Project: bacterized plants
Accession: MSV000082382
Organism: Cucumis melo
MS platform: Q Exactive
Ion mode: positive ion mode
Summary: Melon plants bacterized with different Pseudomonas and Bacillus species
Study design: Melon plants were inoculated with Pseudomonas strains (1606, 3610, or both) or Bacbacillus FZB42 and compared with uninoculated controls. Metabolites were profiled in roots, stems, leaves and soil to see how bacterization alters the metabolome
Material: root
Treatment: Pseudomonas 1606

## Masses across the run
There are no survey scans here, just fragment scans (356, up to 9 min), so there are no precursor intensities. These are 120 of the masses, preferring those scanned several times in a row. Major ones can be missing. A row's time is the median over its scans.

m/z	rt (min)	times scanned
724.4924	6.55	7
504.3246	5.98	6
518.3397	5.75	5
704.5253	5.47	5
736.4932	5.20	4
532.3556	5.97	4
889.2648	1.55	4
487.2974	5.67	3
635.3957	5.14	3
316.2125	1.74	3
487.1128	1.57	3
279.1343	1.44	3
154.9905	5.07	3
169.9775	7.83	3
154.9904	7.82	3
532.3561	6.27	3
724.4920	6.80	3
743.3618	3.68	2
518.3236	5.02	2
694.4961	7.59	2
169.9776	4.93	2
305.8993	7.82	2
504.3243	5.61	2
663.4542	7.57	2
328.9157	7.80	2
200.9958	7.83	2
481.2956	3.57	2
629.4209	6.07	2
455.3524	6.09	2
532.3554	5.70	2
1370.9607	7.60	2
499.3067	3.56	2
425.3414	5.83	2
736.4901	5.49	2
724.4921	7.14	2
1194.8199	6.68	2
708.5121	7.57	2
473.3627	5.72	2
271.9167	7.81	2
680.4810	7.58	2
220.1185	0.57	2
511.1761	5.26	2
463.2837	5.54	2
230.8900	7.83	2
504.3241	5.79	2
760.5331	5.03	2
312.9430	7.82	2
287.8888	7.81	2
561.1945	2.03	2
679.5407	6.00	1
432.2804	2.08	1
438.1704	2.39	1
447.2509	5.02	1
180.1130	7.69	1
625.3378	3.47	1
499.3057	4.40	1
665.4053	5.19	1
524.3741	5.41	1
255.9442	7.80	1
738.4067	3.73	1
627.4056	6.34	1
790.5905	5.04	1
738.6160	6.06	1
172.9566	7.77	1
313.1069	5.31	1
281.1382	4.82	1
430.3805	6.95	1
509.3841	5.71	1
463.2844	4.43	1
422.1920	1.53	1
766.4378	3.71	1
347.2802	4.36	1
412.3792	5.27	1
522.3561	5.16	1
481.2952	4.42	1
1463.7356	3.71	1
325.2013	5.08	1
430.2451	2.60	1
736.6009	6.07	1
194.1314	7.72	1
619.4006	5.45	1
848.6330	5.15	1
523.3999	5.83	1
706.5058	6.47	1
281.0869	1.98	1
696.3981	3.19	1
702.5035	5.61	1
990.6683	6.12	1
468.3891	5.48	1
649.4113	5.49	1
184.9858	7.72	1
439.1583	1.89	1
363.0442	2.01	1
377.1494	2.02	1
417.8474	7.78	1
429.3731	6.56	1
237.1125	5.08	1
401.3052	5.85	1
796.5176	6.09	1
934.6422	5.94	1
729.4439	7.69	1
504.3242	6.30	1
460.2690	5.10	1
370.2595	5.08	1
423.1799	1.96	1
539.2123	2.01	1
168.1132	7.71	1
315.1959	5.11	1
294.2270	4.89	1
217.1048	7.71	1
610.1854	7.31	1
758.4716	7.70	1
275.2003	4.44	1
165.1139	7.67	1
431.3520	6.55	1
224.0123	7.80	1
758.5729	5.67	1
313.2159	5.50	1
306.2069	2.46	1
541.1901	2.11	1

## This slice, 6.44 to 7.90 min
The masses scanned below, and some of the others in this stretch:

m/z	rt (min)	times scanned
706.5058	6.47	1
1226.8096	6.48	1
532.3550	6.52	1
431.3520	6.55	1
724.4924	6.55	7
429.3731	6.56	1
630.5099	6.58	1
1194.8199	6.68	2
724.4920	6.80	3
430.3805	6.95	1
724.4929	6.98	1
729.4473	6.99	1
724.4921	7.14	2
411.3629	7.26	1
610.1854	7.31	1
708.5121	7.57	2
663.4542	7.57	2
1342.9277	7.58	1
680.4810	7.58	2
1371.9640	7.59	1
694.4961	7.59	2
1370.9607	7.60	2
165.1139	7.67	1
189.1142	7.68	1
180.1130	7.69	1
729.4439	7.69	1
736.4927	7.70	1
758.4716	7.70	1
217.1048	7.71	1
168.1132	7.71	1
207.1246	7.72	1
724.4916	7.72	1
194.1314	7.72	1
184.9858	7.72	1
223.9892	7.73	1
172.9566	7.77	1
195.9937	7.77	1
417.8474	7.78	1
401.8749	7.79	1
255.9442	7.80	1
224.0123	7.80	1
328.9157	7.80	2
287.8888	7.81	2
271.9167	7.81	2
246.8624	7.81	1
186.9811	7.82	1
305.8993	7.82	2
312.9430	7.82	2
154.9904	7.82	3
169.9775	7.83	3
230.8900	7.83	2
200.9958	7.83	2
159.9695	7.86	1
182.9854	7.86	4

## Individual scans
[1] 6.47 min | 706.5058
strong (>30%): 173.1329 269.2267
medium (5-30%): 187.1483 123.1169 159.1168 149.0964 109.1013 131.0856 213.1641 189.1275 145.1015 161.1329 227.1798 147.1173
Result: Small ions: 173.1329 C13H17+, 161.1329 C12H17+, 159.1168 C12H15+, 147.1173 C11H15+, 145.1015 C11H13+, 131.0856 C10H11+, 123.1169 C9H15+, 109.1013 C8H13+. Tentative formulas, best first: C37H73NO9P+ 0.19; C44H68NO6+ 0.13.

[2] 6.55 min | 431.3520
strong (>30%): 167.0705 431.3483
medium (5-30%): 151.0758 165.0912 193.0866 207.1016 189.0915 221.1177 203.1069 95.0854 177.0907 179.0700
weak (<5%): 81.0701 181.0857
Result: Ion C28H47O3+, likely [M+H]+ of C28H46O3; structure open.
Fragment ions:
81.0701 = C6H9+
95.0854 = C7H11+
151.0758 = C9H11O2+
165.0912 = C10H13O2+
167.0705 = C9H11O3+
177.0907 = C11H13O2+
179.0700 = C10H11O3+
181.0857 = C10H13O3+
189.0915 = C12H13O2+
193.0866 = C11H13O3+
203.1069 = C13H15O2+
207.1016 = C12H15O3+
221.1177 = C13H17O3+
431.3483 = C28H47O3+ precursor
Structure candidates for C28H46O3 [M+H]+, most likely first:
CC(=CCC1=C(O)C(C)=C(C)C(=O)C1=O)CCCC(C)CCCC(C)CCCC(C)C 0.25
CC1=C(C)C2=C(CCC(C)(CCCC(C)CCCC(C)CCCC(C)C)O2)C(=O)C1=O 0.19
2-hexadecyl-2,7,8-trimethyl-3,4-dihydrochromene-5,6-dione, CCCCCCCCCCCCCCCCC1(C)CCC2=C(O1)C(C)=C(C)C(=O)C2=O 0.03
other 0.53

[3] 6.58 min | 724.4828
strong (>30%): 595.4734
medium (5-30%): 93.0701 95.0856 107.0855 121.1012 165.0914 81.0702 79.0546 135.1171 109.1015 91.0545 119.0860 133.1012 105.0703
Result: Small ions: 135.1171 C10H15+, 133.1012 C10H13+, 121.1012 C9H13+, 119.0860 C9H11+, 109.1015 C8H13+, 107.0855 C8H11+, 105.0703 C8H9+, 95.0856 C7H11+, 93.0701 C7H9+, 91.0545 C7H7+, 81.0702 C6H9+, 79.0546 C6H7+. Tentative formulas, best first: C43H66NO8+ 0.08.

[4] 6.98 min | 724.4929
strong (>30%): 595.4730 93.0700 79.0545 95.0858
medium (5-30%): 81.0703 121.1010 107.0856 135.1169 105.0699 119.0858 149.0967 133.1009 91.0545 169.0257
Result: [M+NH4]+ of C40H67O8P; probably CCC=CCC=CCC=CCCCCCCCC(=O)OCC(COP(=O)(O)OC)OC(=O)CCCCCCCC=CCC=CCC=CCC or a near isomer.
Fragment ions:
79.0545 = C6H7+
81.0703 = C6H9+
91.0545 = C7H7+
93.0700 = C7H9+
95.0858 = C7H11+
105.0699 = C8H9+
107.0856 = C8H11+
119.0858 = C9H11+
121.1010 = C9H13+
133.1009 = C10H13+
135.1169 = C10H15+
149.0967 = C10H13O+
169.0257 = C4H10O5P+

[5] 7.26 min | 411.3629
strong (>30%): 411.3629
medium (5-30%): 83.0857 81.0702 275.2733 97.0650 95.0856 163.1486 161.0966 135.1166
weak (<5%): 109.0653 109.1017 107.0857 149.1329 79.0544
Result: Ion C29H47O+, likely [M+H]+ of C29H46O; structure open. Class: Steroids and steroid derivatives.
Fragment ions:
79.0544 = C6H7+
81.0702 = C6H9+
83.0857 = C6H11+
95.0856 = C7H11+
97.0650 = C6H9O+
107.0857 = C8H11+
109.0653 = C7H9O+
109.1017 = C8H13+
135.1166 = C10H15+
149.1329 = C11H17+
161.0966 = C11H13O+
163.1486 = C12H19+
275.2733 = C20H35+
411.3629 = C29H47O+ precursor
Structure candidates for C29H46O [M+H]+, most likely first:
Stigmasta-4,6-dien-3-one, CCC(CCC(C)C1CCC2C3C=CC4=CC(=O)CCC4(C)C3CCC12C)C(C)C 0.40
Stigmasta-3,5-dien-7-one, CCC(CCC(C)C1CCC2C3C(=O)C=C4C=CCCC4(C)C3CCC12C)C(C)C 0.06
CCC(CCC(C)C1CCC2C3CC(=O)C4=CC=CCC4(C)C3CCC12C)C(C)C 0.04
other 0.50

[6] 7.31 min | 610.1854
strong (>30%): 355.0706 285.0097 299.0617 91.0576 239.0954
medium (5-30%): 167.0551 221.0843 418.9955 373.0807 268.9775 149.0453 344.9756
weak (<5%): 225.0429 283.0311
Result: Likely siloxane background ion.

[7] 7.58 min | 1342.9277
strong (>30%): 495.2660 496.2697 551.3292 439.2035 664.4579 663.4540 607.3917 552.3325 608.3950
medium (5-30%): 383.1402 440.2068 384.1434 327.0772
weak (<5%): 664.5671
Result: Ion formula probably C84H130NO8P2+. This ion alone may not settle the call. Much of the strong signal is not assigned to this ion.

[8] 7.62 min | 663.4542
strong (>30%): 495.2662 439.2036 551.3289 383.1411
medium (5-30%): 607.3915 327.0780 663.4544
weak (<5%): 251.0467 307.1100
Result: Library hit: Tris(2,4-di-tert-butylphenyl)phosphate; C42H63O4P; [M+H]+; CC(C)(C)c1cc(C(C)(C)C)ccc1OP(=O)(Oc1ccc(C(C)(C)C)cc1C(C)(C)C)Oc1ccc(C(C)(C)C)cc1C(C)(C)C. (Organic phosphoric acids and derivatives).
Fragment ions:
383.1411 = C22H24O4P+
439.2036 = C26H32O4P+
495.2662 = C30H40O4P+
551.3289 = C34H48O4P+
607.3915 = C38H56O4P+
663.4544 = C42H64O4P+ precursor

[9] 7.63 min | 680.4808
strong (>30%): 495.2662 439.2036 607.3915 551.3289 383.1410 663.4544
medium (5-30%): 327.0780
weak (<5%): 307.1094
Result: Appears at about the same time as scan 8, and the two masses fit one molecule, C42H63O4P, as [M+H]+ there and [M+NH4]+ here. Likely Tris(2,4-di-tert-butylphenyl)phosphate, CC(C)(C)c1ccc(OP(=O)(Oc2ccc(C(C)(C)C)cc2C(C)(C)C)Oc2ccc(C(C)(C)C)cc2C(C)(C)C)c(C(C)(C)C)c1 (C42H63O4P, [M+NH4]+). Class: Organic phosphoric acids and derivatives.
Fragment ions:
327.0780 = C18H16O4P+
383.1410 = C22H24O4P+
439.2036 = C26H32O4P+
495.2662 = C30H40O4P+
551.3289 = C34H48O4P+
607.3915 = C38H56O4P+
663.4544 = C42H64O4P+
Structure candidates for C42H63O4P [M+NH4]+, most likely first:
Tris(2,4-di-tert-butylphenyl)phosphate, CC(C)(C)c1ccc(OP(=O)(Oc2ccc(C(C)(C)C)cc2C(C)(C)C)Oc2ccc(C(C)(C)C)cc2C(C)(C)C)c(C(C)(C)C)c1 0.84
other 0.16

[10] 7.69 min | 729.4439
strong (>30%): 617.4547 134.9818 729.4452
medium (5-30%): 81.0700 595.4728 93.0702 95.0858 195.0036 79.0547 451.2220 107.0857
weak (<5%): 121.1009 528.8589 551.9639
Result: Tentatively CCC=CCC=CCC=CCCCCCCCC(=O)OCC(COP(=O)(O)OC)OC(=O)CCCCCCCC=CCC=CCC=CCC or a related isomer (C40H67O8P, [M+Na]+). A better scan would help confirm this.
Fragment ions:
79.0547 = C6H7+
81.0700 = C6H9+
93.0702 = C7H9+
95.0858 = C7H11+
107.0857 = C8H11+
121.1009 = C9H13+
134.9818 = CH5NaO4P+
195.0036 = C3H9NaO6P+
729.4452 = C40H67NaO8P+ precursor
Structure candidates for C40H67O8P [M+Na]+, most likely first:
CCC=CCC=CCC=CCCCCCCCC(=O)OCC(COP(=O)(O)OC)OC(=O)CCCCCCCC=CCC=CCC=CCC 0.23
CCC=CCC=CCC=CCC=CCCCCCCC(=O)OC(COC(=O)CCCCCCCC=CCC=CCCC)COP(=O)(O)OC 0.03
other 0.74

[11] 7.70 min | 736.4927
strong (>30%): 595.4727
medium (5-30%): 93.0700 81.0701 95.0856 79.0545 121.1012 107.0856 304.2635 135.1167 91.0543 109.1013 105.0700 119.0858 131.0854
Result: PE 36:6, C41H70NO8P, [M+H]+; phosphatidylethanolamine by its class-specific fragments.
Fragment ions:
79.0545 = C6H7+
81.0701 = C6H9+
91.0543 = C7H7+
93.0700 = C7H9+
95.0856 = C7H11+
105.0700 = C8H9+
107.0856 = C8H11+
109.1013 = C8H13+
119.0858 = C9H11+
121.1012 = C9H13+
131.0854 = C10H11+
135.1167 = C10H15+
304.2635 = C20H34NO+
595.4727 = C39H63O4+

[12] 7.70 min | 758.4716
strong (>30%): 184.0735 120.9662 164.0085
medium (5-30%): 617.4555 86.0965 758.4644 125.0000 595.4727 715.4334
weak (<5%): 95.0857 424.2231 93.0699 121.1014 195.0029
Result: Elutes with scan 11, and the two masses fit one molecule, C41H70NO8P, as [M+H]+ there and [M+Na]+ here. So this ion is probably C41H70NNaO8P+.
Fragment ions:
86.0965 = C5H12N+
164.0085 = C2H8NNaO4P+
715.4334 = C39H65NaO8P+

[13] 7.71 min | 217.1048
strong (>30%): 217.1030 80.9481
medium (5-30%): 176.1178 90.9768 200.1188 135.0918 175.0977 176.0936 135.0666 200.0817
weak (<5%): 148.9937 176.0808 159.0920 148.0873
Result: Small ions: 135.0918 C8H11N2+.

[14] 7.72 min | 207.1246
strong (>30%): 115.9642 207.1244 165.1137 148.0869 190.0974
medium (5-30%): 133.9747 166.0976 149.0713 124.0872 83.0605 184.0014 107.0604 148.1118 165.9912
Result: Ion formula C10H15N4O+; adduct and structure open.
Fragment ions:
83.0605 = C4H7N2+
107.0604 = C6H7N2+
124.0872 = C6H10N3+
148.0869 = C8H10N3+
149.0713 = C8H9N2O+
165.1137 = C8H13N4+
166.0976 = C8H12N3O+
190.0974 = C10H12N3O+
207.1244 = C10H15N4O+ precursor

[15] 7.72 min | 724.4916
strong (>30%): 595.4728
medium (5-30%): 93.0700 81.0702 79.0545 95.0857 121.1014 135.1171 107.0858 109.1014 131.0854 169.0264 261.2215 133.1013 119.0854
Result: Elutes with scan 10, and together they fit one molecule, C40H67O8P, as [M+Na]+ there and [M+NH4]+ here. The ion is then C40H71NO8P+.
Fragment ions:
79.0545 = C6H7+
81.0702 = C6H9+
93.0700 = C7H9+
95.0857 = C7H11+
107.0858 = C8H11+
109.1014 = C8H13+
119.0854 = C9H11+
121.1014 = C9H13+
131.0854 = C10H11+
133.1013 = C10H13+
135.1171 = C10H15+
169.0264 = C4H10O5P+
261.2215 = C18H29O+

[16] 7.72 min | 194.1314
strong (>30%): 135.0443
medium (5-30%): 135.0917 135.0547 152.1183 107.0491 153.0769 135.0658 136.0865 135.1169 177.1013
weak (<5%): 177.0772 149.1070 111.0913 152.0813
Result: Small ions: 135.1169 C10H15+. Tentative formulas, best first: C8H21NO2P+ 0.10.

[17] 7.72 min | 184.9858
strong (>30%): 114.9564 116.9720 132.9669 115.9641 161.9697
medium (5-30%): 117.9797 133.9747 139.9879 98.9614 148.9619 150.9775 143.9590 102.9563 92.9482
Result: Likely inorganic or metal-containing ion.

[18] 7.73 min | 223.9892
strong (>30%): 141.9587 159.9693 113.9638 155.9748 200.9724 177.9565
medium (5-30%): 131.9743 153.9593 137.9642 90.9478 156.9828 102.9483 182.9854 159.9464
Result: Likely inorganic or metal-containing ion.

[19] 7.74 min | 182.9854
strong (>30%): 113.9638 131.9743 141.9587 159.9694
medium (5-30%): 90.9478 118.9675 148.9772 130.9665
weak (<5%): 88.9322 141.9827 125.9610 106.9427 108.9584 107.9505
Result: Likely inorganic or metal-containing ion.

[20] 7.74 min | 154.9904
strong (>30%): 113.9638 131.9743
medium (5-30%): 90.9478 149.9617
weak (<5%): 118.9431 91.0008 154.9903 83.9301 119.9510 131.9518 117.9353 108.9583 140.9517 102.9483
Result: Likely inorganic or metal-containing ion.

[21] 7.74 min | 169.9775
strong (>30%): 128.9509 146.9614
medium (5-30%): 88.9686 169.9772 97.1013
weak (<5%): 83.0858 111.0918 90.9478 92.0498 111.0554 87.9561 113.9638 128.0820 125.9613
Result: Likely inorganic or metal-containing ion.

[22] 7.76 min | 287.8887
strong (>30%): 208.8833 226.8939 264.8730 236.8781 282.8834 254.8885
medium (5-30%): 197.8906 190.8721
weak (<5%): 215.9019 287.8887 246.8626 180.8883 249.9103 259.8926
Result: Likely inorganic or metal-containing ion.

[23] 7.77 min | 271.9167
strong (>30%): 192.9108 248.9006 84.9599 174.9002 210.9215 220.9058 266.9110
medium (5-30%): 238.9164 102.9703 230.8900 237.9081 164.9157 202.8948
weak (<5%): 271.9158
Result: Likely inorganic or metal-containing ion.

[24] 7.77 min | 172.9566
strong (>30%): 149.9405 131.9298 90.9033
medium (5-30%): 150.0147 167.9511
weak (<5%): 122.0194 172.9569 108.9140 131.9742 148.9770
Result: Likely inorganic or metal-containing ion.

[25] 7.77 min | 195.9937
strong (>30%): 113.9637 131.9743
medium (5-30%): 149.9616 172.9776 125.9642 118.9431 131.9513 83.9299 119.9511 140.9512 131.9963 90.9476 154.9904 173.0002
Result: Likely inorganic or metal-containing ion.

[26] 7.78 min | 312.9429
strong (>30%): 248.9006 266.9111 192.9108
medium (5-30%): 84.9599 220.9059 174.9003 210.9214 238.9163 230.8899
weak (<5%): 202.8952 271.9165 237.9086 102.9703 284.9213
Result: Likely inorganic or metal-containing ion.

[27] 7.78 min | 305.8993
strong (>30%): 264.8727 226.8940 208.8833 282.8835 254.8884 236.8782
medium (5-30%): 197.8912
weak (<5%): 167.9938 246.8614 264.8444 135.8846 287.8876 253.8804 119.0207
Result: Likely inorganic or metal-containing ion.

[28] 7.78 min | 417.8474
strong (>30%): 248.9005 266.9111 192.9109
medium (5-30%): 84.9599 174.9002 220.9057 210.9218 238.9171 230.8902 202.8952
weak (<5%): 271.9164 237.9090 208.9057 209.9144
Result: Likely inorganic or metal-containing ion.

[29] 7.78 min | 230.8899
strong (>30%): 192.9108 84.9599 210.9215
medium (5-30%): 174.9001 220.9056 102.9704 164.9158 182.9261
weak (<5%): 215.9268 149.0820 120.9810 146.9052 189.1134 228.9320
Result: Likely inorganic or metal-containing ion.

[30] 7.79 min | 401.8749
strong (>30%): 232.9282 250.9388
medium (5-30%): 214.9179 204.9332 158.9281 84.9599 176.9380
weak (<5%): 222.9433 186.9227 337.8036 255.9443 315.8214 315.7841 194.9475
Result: Likely inorganic or metal-containing ion.

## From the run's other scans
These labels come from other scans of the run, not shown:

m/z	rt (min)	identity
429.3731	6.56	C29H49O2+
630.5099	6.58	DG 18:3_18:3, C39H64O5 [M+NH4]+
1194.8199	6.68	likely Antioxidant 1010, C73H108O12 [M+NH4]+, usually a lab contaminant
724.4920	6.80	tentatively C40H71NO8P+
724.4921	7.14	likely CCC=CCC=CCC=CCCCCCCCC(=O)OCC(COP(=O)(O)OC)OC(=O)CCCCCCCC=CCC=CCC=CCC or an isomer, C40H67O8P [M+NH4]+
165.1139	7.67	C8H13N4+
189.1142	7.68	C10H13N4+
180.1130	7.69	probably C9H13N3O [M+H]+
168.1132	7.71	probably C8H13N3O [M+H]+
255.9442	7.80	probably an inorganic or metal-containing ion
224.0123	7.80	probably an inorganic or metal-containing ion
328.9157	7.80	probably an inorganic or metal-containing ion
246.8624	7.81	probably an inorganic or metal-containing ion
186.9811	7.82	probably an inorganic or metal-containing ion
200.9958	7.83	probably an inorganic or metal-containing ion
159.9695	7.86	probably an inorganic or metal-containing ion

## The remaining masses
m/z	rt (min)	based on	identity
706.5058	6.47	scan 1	not assigned
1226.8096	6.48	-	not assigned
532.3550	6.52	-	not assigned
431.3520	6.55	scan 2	probably C28H46O3 [M+H]+
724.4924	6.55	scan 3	not assigned
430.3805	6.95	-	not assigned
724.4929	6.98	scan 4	likely CCC=CCC=CCC=CCCCCCCCC(=O)OCC(COP(=O)(O)OC)OC(=O)CCCCCCCC=CCC=CCC=CCC or an isomer, C40H67O8P [M+NH4]+
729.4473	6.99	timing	probably [M+Na]+ of the molecule that gives 724.4929 (C40H67O8P)
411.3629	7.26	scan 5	probably C29H46O [M+H]+
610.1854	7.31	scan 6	probably a siloxane background ion
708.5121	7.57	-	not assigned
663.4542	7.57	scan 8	putatively Tris(2,4-di-tert-butylphenyl)phosphate, C42H63O4P [M+H]+, usually a lab contaminant
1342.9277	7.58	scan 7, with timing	probably [2M+NH4]+ of the molecule that gives 663.4542 (putatively Tris(2,4-di-tert-butylphenyl)phosphate), usually a lab contaminant
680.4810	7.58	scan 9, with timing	probably [M+NH4]+ of the molecule that gives 663.4542 (putatively Tris(2,4-di-tert-butylphenyl)phosphate), usually a lab contaminant
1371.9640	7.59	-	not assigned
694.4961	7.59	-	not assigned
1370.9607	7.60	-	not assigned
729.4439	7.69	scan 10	tentatively CCC=CCC=CCC=CCCCCCCCC(=O)OCC(COP(=O)(O)OC)OC(=O)CCCCCCCC=CCC=CCC=CCC or an isomer, C40H67O8P [M+Na]+
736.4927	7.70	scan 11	PE 36:6, C41H70NO8P [M+H]+
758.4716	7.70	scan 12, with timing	probably [M+Na]+ of the molecule that gives 736.4927 (PE 36:6)
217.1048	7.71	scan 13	not assigned
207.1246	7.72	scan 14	C10H15N4O+
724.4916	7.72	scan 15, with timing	probably [M+NH4]+ of the molecule that gives 729.4439 (C40H67O8P)
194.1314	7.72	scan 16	not assigned
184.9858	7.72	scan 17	probably an inorganic or metal-containing ion
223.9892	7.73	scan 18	probably an inorganic or metal-containing ion
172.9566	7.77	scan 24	probably an inorganic or metal-containing ion
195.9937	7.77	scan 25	probably an inorganic or metal-containing ion
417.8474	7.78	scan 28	probably an inorganic or metal-containing ion
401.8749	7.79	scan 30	probably an inorganic or metal-containing ion
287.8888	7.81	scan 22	probably an inorganic or metal-containing ion
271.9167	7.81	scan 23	probably an inorganic or metal-containing ion
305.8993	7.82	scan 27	probably an inorganic or metal-containing ion
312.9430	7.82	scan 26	probably an inorganic or metal-containing ion
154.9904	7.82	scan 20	probably an inorganic or metal-containing ion
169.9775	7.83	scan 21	probably an inorganic or metal-containing ion
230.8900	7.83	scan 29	probably an inorganic or metal-containing ion
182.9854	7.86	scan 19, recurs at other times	probably an inorganic or metal-containing ion (perhaps background, or a peak's tail)

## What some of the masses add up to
- At 6.98 min, 2 masses probably come from one molecule, likely CCC=CCC=CCC=CCCCCCCCC(=O)OCC(COP(=O)(O)OC)OC(=O)CCCCCCCC=CCC=CCC=CCC or an isomer (C40H67O8P): 724.4929 [M+NH4]+ and 729.4473 [M+Na]+.
- At 7.57 min, 3 masses probably come from one molecule, putatively Tris(2,4-di-tert-butylphenyl)phosphate (C42H63O4P), usually a lab contaminant: 663.4542 [M+H]+, 680.4810 [M+NH4]+ and 1342.9277 [2M+NH4]+.
- At 7.69 min, 2 masses probably come from one molecule, tentatively CCC=CCC=CCC=CCCCCCCCC(=O)OCC(COP(=O)(O)OC)OC(=O)CCCCCCCC=CCC=CCC=CCC or an isomer (C40H67O8P): 729.4439 [M+Na]+ and 724.4916 [M+NH4]+.
- At 7.70 min, 2 masses probably come from one molecule, PE 36:6 (C41H70NO8P): 736.4927 [M+H]+ and 758.4716 [M+Na]+.